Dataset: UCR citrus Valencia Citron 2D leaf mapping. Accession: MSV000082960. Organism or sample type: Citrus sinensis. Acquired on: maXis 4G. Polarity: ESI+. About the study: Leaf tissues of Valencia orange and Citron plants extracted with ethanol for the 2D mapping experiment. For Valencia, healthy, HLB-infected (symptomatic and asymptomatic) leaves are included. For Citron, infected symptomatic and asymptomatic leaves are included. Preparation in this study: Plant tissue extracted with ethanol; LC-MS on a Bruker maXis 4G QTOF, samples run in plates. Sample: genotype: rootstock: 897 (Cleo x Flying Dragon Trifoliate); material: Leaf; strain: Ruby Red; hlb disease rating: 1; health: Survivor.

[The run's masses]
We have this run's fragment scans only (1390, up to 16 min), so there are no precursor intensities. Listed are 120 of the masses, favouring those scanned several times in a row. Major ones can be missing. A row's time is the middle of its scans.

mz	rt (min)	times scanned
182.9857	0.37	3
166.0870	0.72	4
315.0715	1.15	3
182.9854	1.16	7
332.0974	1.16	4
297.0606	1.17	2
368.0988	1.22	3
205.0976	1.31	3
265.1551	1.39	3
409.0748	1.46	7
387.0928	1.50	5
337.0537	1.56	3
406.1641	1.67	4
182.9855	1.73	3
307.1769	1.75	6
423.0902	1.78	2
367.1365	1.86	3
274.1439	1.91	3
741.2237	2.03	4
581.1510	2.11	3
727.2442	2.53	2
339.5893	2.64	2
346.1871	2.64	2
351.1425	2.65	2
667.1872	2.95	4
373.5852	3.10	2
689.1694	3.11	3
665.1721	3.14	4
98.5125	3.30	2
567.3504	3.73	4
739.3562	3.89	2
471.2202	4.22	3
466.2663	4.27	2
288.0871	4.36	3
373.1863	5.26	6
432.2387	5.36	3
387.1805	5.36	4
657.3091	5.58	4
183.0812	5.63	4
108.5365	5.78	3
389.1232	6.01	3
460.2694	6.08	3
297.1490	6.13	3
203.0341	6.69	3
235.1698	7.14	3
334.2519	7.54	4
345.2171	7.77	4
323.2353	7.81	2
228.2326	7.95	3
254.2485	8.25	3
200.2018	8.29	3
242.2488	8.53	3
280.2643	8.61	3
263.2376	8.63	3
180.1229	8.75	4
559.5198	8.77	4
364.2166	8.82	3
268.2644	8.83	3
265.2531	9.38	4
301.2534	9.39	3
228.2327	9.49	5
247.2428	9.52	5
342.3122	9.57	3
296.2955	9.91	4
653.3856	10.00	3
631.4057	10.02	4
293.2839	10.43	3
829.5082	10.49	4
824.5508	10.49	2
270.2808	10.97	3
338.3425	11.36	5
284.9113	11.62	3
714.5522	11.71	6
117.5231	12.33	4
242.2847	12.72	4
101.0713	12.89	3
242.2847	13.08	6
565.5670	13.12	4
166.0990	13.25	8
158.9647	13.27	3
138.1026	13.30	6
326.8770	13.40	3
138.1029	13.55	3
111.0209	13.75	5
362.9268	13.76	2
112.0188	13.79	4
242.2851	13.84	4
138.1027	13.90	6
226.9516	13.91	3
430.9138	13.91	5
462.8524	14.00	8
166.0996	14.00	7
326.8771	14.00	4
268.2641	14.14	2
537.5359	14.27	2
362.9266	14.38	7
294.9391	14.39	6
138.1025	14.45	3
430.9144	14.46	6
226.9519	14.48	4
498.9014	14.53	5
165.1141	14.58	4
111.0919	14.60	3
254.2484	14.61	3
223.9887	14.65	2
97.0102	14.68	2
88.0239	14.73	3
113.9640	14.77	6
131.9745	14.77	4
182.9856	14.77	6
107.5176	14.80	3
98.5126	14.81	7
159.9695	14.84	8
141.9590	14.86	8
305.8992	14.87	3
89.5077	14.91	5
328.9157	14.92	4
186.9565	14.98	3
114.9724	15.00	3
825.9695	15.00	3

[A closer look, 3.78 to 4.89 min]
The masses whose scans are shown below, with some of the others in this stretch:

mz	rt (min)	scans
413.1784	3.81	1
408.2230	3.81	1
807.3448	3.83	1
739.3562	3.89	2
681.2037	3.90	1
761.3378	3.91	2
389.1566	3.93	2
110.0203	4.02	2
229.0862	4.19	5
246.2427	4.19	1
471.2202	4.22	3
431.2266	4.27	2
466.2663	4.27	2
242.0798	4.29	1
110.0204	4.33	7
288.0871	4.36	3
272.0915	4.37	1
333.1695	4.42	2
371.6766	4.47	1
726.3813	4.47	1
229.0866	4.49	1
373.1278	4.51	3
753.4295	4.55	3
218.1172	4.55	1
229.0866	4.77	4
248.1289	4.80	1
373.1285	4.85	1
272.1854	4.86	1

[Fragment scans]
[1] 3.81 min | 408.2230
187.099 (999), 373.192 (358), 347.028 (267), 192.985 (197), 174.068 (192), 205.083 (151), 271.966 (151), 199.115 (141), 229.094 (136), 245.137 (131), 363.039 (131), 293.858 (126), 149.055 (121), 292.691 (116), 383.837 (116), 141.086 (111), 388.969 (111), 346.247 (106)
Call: Ion formula C18H34NO9+; adduct and structure open. This scan alone may not settle the call.

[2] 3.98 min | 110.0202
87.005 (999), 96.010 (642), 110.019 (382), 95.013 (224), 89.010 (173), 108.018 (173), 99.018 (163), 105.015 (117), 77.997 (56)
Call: Likely inorganic or metal-containing ion. This scan alone may not settle the call. (p = 0.79)

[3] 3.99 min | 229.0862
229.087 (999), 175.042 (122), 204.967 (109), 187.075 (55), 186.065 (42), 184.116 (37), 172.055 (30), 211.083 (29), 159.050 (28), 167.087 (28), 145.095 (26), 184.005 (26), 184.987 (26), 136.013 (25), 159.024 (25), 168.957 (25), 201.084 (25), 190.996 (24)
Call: Ion formula C14H13O3+; adduct and structure open. This scan alone may not settle the call.

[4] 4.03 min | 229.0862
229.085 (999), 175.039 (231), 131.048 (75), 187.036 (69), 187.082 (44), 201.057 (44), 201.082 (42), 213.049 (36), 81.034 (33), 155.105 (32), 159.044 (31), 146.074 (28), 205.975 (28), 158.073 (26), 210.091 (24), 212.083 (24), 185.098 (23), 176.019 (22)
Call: Likely formula C14H12O3 ([M+H]+, ion C14H13O3+). (p = 0.85). Class: Coumarins and derivatives.
Chance of each structure:
Marmesin, CC(C)(O)C1Cc2cc3ccc(=O)oc3cc2O1 as [M+H-H2O]+ 10%
CC1(C)Oc2ccc3ccc(=O)oc3c2CC1O as [M+H-H2O]+ 6%
angenomalin, C=C(C)C1Cc2c(ccc3ccc(=O)oc23)O1 as [M+H]+ 4%
something else 80%
Peak assignments:
229.085 = C14H13O3+ (precursor)
175.039 = C10H7O3+ loss of C4H6
159.044 = C10H7O2+ loss of C4H6O
131.048 = C9H7O+ loss of C5H6O2
81.034 = C5H5O+ loss of C9H8O2

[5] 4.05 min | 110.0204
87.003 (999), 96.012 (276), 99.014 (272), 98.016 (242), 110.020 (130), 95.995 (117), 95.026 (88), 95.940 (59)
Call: Likely inorganic or metal-containing ion. This scan alone may not settle the call. (p = 0.89)

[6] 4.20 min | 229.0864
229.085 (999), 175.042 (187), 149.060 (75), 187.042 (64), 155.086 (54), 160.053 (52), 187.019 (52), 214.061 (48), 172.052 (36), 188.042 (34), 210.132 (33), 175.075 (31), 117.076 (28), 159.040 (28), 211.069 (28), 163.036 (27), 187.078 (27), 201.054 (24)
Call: Tentative composition C14H13O3+.

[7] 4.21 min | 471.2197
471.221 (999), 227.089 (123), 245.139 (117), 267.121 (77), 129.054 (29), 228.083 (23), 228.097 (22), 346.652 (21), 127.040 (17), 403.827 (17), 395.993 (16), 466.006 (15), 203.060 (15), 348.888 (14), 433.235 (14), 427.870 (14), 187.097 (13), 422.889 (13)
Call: Tentative composition C21H36NaO10+. This scan alone may not settle the call. (p = 0.85).
Peak assignments:
471.221 = C21H36NaO10+ (precursor)
245.139 = C12H21O5+
227.089 = C9H16NaO5+
187.097 = C9H15O4+
129.054 = C6H9O3+
127.040 = C6H7O3+

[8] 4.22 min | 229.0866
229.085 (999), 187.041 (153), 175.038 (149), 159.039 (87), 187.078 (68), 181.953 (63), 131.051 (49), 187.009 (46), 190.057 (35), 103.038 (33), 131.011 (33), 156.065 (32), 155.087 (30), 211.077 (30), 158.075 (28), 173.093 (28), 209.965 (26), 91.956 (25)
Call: Likely formula C14H12O3 ([M+H]+, ion C14H13O3+).

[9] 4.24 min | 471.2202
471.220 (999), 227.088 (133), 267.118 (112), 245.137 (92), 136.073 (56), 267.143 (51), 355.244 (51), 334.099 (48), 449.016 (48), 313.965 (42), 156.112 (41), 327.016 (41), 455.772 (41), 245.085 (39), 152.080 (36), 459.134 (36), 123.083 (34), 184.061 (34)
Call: Ion formula C21H36NaO10+; adduct and structure open. This scan alone may not settle the call.

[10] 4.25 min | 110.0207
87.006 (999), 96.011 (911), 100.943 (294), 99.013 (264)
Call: Likely inorganic or metal-containing ion. This scan alone may not settle the call. (p = 0.90)

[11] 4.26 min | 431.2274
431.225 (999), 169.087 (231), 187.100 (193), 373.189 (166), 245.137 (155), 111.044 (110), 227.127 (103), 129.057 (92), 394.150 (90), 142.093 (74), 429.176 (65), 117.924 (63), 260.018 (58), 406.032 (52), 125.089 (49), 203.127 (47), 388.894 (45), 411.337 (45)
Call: Tentative composition C21H35O9+. This scan alone may not settle the call.

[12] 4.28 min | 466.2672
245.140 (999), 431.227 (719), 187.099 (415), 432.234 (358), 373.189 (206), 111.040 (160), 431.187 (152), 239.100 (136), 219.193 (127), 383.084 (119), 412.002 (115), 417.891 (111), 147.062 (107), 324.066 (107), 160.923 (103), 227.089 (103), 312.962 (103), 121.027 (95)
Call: Tentative composition C21H40NO10+. This ion alone may not settle the call. (p = 0.75).
Peak assignments:
431.227 = C21H35O9+ loss of H2O + NH3
245.140 = C12H21O5+
227.089 = C11H15O5+
121.027 = C7H5O2+

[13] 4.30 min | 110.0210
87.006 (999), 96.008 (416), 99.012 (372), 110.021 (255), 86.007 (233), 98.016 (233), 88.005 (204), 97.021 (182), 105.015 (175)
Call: Likely inorganic or metal-containing ion. This scan alone may not settle the call. (p = 0.90)

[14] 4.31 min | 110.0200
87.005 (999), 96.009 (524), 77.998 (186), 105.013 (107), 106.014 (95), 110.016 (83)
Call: Likely inorganic or metal-containing ion. (p = 0.92)

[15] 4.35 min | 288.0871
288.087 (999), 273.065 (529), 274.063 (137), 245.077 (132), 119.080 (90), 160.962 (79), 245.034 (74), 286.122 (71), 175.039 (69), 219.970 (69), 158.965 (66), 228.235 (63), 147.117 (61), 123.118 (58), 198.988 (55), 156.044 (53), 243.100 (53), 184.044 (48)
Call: Ion formula C15H14NO5+; adduct and structure open. This scan alone may not settle the call.

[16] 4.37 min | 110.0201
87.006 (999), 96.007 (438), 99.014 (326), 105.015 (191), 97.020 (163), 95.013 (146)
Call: Likely inorganic or metal-containing ion. This scan alone may not settle the call. (p = 0.90)

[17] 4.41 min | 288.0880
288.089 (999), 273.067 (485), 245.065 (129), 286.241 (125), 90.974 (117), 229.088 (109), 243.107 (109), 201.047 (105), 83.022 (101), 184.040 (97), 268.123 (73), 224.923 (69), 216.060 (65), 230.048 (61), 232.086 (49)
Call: Tentative composition C15H14NO5+. This scan alone may not settle the call.

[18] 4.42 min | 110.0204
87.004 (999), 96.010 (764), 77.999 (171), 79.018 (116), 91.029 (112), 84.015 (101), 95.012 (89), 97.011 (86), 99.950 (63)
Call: Likely inorganic or metal-containing ion. This scan alone may not settle the call. (p = 0.90)

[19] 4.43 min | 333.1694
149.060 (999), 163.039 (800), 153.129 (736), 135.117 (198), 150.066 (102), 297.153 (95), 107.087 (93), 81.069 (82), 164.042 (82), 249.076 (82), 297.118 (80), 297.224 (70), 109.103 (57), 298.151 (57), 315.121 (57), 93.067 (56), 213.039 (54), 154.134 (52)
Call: Tentatively Marmin, CC(=CCOc1ccc2ccc(=O)oc2c1)CCC(O)C(C)(C)O (C19H24O5, [M+H]+). (p = 0.59).
Chance of each structure for C19H24O5 [M+H]+:
Marmin, CC(=CCOc1ccc2ccc(=O)oc2c1)CCC(O)C(C)(C)O 59%
something else 41%
Peak assignments:
249.076 = C13H13O5+ loss of C6H12
163.039 = C9H7O3+ loss of C10H18O2
153.129 = C10H17O+ loss of C9H8O4
149.060 = C9H9O2+ loss of C10H16O3
135.117 = C10H15+ loss of C9H10O5
81.069 = C6H9+

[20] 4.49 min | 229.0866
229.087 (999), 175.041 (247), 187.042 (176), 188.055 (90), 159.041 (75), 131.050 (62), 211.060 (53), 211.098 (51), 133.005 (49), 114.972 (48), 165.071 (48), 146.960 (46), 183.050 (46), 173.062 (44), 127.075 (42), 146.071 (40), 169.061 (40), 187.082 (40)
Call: Likely formula C14H12O3 ([M+H]+, ion C14H13O3+).

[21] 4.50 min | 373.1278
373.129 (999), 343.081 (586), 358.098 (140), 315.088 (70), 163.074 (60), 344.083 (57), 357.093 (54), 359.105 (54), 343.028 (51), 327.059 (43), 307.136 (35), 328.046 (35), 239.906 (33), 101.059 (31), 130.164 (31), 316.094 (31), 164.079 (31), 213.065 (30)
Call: Likely formula C20H20O7 ([M+H]+, ion C20H21O7+). (p = 0.86).
Peak assignments:
373.129 = C20H21O7+ (precursor)
343.081 = C18H15O7+ loss of C2H6
315.088 = C17H15O6+ loss of C3H6O
163.074 = C10H11O2+
101.059 = C5H9O2+

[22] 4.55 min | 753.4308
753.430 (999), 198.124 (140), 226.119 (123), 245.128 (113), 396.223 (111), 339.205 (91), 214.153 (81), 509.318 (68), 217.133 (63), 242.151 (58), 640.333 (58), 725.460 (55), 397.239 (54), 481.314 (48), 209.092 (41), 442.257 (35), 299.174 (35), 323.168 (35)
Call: Likely formula C38H56N8O8 ([M+H]+, ion C38H57N8O8+). (p = 0.88). Class: Carboxylic acids and derivatives. This scan alone may not settle the call.
Peak assignments:
753.430 = C38H57N8O8+ (precursor)
640.333 = C33H46N5O8+ loss of C5H11N3
245.128 = C14H17N2O2+
242.151 = C11H20N3O3+
226.119 = C10H16N3O3+
217.133 = C13H17N2O+
209.092 = C10H13N2O3+
198.124 = C9H16N3O2+

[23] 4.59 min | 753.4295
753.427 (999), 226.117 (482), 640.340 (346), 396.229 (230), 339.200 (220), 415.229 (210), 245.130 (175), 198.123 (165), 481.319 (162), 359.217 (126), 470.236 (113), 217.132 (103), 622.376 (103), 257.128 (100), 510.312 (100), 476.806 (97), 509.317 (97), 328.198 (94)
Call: Likely formula C38H56N8O8 ([M+H]+, ion C38H57N8O8+). (p = 0.87). Class: Carboxylic acids and derivatives. This scan alone may not settle the call.
Peak assignments:
753.427 = C38H57N8O8+ (precursor)
640.340 = C32H46N7O7+ loss of C6H11NO
510.312 = C33H40N3O2+
198.123 = C9H16N3O2+

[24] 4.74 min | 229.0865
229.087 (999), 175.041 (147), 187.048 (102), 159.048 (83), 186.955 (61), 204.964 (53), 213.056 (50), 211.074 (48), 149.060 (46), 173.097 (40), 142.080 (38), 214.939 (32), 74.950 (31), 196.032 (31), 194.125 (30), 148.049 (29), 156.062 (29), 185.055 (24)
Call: Ion formula C14H13O3+; adduct and structure open.

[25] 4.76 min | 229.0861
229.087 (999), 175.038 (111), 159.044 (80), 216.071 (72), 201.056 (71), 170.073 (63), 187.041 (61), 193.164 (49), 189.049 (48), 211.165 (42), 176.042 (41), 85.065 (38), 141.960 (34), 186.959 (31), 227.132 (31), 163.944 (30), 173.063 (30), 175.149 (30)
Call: Likely formula C14H12O3 ([M+H]+, ion C14H13O3+).

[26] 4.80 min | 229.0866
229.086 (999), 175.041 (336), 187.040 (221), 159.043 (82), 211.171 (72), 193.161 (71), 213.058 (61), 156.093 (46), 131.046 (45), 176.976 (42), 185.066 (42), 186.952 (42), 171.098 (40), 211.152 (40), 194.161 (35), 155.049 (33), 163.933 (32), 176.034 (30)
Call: Likely formula C14H12O3 ([M+H]+, ion C14H13O3+).

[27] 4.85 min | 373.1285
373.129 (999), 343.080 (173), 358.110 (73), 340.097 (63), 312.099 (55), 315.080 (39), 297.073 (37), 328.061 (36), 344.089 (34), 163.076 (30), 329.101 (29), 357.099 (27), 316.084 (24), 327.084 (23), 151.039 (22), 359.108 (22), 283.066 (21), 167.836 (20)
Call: Likely formula C20H20O7 ([M+H]+, ion C20H21O7+). (p = 0.90). Class: Flavonoids.
Chance of each structure for C20H20O7 [M+H]+:
Quercetin Pentamethyl Ether, COc1cc(OC)c2c(=O)c(OC)c(-c3ccc(OC)c(OC)c3)oc2c1 26%
5,6,2',3',4'-Pentamethoxyflavone, COc1ccc(-c2cc(=O)c3c(OC)c(OC)ccc3o2)c(OC)c1OC 4%
COc1cc(OC)c2c(=O)cc(-c3cc(OC)c(OC)c(OC)c3)oc2c1 3%
something else 67%
Peak assignments:
373.129 = C20H21O7+ (precursor)
357.099 = C19H17O7+ loss of CH4
343.080 = C18H15O7+ loss of C2H6
329.101 = C18H17O6+ loss of C2H4O
327.084 = C18H15O6+ loss of C2H6O
297.073 = C17H13O5+ loss of C3H8O2
163.076 = C10H11O2+
151.039 = C8H7O3+

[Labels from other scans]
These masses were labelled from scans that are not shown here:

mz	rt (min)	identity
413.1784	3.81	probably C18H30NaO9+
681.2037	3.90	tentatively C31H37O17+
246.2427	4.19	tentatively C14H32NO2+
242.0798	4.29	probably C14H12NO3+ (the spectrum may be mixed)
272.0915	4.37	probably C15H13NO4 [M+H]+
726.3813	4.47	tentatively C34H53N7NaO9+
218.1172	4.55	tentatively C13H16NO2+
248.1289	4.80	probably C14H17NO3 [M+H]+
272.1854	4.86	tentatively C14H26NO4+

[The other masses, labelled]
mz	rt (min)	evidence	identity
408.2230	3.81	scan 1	probably C18H34NO9+
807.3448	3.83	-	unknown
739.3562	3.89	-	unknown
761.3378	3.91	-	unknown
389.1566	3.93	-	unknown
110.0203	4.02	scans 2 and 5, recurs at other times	probably an inorganic or metal-containing ion (perhaps background, or a peak's tail)
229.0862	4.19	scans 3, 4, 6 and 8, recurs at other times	probably C14H12O3 [M+H]+ (perhaps background, or a peak's tail)
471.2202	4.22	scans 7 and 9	tentatively C21H36NaO10+
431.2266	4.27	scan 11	tentatively C21H35O9+
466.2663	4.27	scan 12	tentatively C21H40NO10+
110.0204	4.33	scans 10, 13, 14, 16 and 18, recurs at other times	probably an inorganic or metal-containing ion (perhaps background, or a peak's tail)
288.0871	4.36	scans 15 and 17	probably C15H14NO5+
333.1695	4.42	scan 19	tentatively Marmin, C19H24O5 [M+H]+
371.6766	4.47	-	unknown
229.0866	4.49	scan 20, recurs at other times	probably C14H12O3 [M+H]+ (perhaps background, or a peak's tail)
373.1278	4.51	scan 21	probably C20H20O7 [M+H]+
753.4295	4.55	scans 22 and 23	probably C38H56N8O8 [M+H]+
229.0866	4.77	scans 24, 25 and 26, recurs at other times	probably C14H12O3 [M+H]+ (perhaps background, or a peak's tail)
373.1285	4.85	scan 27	probably C20H20O7 [M+H]+